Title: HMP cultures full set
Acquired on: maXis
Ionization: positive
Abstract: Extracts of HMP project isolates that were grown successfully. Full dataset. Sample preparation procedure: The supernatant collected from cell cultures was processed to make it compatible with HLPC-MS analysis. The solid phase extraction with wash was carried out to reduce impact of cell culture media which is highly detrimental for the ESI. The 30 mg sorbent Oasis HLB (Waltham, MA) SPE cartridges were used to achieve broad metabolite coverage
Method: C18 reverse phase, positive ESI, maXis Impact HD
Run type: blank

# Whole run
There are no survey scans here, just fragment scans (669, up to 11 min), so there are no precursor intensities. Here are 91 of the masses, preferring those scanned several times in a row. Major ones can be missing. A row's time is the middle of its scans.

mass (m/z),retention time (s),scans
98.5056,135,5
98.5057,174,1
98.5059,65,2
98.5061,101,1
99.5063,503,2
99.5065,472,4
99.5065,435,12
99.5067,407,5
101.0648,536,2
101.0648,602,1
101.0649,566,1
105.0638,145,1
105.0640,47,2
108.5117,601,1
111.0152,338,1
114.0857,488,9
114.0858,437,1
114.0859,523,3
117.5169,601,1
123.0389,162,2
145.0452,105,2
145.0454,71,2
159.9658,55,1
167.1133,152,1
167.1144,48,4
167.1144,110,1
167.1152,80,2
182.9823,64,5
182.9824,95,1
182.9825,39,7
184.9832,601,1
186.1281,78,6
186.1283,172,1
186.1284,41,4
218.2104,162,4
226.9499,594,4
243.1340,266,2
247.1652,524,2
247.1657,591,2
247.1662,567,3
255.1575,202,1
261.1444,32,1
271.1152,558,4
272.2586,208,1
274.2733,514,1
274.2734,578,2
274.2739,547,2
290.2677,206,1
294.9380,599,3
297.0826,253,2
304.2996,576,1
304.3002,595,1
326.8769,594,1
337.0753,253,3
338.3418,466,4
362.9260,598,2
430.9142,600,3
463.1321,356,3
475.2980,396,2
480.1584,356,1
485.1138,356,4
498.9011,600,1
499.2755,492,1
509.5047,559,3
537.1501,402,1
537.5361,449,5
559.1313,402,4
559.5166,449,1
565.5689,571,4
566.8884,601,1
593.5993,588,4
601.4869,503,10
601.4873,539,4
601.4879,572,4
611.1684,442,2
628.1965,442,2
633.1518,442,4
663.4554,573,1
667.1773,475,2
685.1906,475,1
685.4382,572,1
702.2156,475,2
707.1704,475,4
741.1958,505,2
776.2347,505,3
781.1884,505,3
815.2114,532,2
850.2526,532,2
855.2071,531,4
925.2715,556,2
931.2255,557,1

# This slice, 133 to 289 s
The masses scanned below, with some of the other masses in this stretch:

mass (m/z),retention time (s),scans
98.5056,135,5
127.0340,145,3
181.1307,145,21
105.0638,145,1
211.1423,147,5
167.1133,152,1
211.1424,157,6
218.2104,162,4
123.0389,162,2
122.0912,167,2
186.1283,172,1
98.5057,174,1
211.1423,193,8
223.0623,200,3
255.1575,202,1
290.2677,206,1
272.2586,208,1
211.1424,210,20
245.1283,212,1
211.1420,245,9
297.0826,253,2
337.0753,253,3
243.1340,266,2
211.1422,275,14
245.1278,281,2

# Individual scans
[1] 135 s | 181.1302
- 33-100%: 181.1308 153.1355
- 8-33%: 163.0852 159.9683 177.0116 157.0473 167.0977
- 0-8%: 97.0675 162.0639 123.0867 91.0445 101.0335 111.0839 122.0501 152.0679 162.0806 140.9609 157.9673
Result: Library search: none. No confident formula. Mass differences fit CO to 153.1355.

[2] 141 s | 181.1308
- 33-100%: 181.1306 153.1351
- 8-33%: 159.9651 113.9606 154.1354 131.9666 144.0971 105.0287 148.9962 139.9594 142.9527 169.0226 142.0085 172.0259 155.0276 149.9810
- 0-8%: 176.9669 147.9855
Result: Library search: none. No confident formula. Mass differences fit CO to 153.1351.

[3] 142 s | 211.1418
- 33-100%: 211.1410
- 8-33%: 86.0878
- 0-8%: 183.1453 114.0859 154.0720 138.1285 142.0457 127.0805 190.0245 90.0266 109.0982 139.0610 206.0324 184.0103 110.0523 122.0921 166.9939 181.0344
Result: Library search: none. No confident formula. Mass differences fit CO to 183.1453.

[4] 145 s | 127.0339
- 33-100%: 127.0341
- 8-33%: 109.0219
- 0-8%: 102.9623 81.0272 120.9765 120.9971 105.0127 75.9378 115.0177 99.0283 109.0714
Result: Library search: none. No confident formula. Mass differences fit H2O to 109.0219, CH2O2 to 81.0272.

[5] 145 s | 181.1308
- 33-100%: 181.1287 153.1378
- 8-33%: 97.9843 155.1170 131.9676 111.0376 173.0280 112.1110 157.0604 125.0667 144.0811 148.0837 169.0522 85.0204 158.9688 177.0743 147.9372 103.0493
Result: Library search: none. No confident formula. Mass differences fit C4H8 to 125.0667.

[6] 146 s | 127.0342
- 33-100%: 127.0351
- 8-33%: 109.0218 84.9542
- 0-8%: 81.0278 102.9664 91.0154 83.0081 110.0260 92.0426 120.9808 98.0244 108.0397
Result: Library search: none. No confident formula. Mass differences fit CH2O2 to 81.0278.

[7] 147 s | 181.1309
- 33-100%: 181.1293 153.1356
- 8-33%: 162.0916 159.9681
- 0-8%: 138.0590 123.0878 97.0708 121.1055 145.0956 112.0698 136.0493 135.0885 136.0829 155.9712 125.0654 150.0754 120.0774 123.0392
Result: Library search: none. No confident formula. Mass differences fit CO to 153.1356, C2H6O to 135.0885.

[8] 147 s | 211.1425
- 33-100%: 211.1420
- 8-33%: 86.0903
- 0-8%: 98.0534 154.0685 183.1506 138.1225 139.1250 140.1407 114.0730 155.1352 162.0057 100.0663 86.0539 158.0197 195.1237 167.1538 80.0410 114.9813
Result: Tentative composition C11H19N2O2+. A better scan would help confirm this.

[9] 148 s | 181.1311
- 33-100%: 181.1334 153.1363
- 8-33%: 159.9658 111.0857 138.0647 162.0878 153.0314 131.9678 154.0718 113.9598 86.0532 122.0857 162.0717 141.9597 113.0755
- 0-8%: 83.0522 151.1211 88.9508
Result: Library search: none. No confident formula. Mass differences fit CO to 153.1363, CH2O to 151.1211.

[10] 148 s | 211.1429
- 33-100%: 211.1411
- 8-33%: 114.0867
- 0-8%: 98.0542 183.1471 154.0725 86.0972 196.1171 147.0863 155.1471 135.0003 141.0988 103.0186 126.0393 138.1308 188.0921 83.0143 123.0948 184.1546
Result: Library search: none. No confident formula. Mass differences fit CO to 183.1471.

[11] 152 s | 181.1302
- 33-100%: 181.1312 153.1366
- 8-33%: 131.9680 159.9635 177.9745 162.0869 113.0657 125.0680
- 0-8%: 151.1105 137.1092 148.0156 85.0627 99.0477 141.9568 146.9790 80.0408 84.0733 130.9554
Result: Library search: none. No confident formula. Mass differences fit C4H8 to 125.0680.

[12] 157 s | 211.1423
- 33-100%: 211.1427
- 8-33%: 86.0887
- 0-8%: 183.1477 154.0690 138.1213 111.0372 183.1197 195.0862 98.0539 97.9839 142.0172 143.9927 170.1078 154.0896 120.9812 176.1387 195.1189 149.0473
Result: Composition C11H19N2O2+; not identified further. A better scan would help confirm this.

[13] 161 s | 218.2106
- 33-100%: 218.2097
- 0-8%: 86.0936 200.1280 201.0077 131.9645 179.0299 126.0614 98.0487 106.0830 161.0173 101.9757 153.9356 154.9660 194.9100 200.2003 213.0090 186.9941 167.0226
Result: Tentative composition C12H28NO2+. A better scan would help confirm this.

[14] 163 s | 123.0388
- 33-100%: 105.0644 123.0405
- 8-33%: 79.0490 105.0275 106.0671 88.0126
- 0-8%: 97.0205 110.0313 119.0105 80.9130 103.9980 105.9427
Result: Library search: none. No confident formula. Mass differences fit H2O to 105.0275, CO2 to 79.0490.

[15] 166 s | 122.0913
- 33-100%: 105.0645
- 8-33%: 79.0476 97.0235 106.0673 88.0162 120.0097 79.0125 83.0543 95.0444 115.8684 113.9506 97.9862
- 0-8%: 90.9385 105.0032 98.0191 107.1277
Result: Tentative composition C3H12N3O2+. A better scan would help confirm this. Much of the strong signal is not assigned to this ion.

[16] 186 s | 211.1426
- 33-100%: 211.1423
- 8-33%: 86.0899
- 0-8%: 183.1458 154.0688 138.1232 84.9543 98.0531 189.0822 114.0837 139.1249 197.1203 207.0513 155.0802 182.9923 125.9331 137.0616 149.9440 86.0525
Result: Composition C11H19N2O2+; not identified further. A better scan would help confirm this.

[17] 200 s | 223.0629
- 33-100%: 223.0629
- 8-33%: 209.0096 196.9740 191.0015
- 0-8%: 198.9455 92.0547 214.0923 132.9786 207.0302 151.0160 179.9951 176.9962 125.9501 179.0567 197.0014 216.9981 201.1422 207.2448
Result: Reads as siloxane background ion. A better scan would help confirm this. (p = 0.93)

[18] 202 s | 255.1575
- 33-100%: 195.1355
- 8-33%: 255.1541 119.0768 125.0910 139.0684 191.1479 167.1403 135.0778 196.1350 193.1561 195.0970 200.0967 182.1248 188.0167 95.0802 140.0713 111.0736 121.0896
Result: Composition C14H23O4+; not identified further. A better scan would help confirm this. Much of the strong signal is not assigned to this ion.

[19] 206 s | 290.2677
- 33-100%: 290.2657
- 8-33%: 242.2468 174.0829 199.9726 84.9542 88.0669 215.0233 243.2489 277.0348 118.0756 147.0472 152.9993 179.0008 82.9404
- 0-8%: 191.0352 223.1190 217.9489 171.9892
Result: Tentative composition C16H36NO3+. A better scan would help confirm this.

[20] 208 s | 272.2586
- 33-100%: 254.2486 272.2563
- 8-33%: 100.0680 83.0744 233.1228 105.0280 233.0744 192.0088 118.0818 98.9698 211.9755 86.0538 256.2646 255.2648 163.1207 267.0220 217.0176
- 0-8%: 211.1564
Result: Composition C16H34NO2+; not identified further.

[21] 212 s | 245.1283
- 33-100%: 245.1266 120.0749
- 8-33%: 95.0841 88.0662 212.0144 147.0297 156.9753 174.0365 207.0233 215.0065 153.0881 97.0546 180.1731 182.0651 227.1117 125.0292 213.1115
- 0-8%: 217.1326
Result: Tentative composition C14H17N2O2+.

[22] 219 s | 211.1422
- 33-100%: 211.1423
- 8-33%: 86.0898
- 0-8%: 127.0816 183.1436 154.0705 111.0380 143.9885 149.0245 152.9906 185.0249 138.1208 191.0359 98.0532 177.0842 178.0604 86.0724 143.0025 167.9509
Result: Composition C11H19N2O2+; not identified further. A better scan would help confirm this.

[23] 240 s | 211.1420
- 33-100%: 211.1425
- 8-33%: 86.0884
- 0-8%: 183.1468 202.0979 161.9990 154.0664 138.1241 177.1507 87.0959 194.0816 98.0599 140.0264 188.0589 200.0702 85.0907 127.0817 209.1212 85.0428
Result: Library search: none. No confident formula. Mass differences fit CO to 183.1468.

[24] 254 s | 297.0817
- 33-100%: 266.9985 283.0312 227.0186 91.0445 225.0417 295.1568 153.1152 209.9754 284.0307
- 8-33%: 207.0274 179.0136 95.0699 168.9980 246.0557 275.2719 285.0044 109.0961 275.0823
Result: Reads as siloxane background ion. (p = 0.58)

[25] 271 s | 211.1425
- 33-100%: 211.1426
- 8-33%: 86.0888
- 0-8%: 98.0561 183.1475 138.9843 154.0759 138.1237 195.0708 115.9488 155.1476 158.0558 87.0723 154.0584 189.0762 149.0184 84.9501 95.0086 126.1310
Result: Composition C11H19N2O2+; not identified further. A better scan would help confirm this.

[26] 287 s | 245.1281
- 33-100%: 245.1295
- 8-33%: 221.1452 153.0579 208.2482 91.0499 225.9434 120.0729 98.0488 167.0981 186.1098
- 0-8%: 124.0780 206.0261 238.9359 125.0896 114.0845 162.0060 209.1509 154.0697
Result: C14H17N2O2+; most likely C14H16N2O2 as [M+H]+. No structure assigned.

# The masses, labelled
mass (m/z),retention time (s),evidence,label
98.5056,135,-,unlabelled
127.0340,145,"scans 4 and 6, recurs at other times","unlabelled (perhaps background, or a peak's tail)"
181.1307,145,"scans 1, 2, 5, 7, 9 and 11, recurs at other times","unlabelled (perhaps background, or a peak's tail)"
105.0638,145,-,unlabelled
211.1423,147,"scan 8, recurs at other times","tentatively C11H19N2O2+ (perhaps background, or a peak's tail)"
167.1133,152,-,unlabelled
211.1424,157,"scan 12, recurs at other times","probably C11H19N2O2+ (perhaps background, or a peak's tail)"
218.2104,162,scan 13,tentatively C12H28NO2+
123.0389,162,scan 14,unlabelled
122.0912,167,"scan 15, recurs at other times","tentatively C3H12N3O2+ (the spectrum may be mixed) (perhaps background, or a peak's tail)"
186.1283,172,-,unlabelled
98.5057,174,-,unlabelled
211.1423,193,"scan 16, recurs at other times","probably C11H19N2O2+ (perhaps background, or a peak's tail)"
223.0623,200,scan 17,probably a siloxane background ion
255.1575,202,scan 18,probably C14H23O4+ (the spectrum may be mixed)
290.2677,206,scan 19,tentatively C16H36NO3+
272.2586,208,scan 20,probably C16H34NO2+
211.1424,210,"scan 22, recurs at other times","probably C11H19N2O2+ (perhaps background, or a peak's tail)"
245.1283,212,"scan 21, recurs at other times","tentatively C14H17N2O2+ (perhaps background, or a peak's tail)"
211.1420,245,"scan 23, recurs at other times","unlabelled (perhaps background, or a peak's tail)"
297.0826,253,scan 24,probably a siloxane background ion
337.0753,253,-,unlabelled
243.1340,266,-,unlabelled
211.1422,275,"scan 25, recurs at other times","probably C11H19N2O2+ (perhaps background, or a peak's tail)"
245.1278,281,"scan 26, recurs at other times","probably C14H16N2O2 [M+H]+ (perhaps background, or a peak's tail)"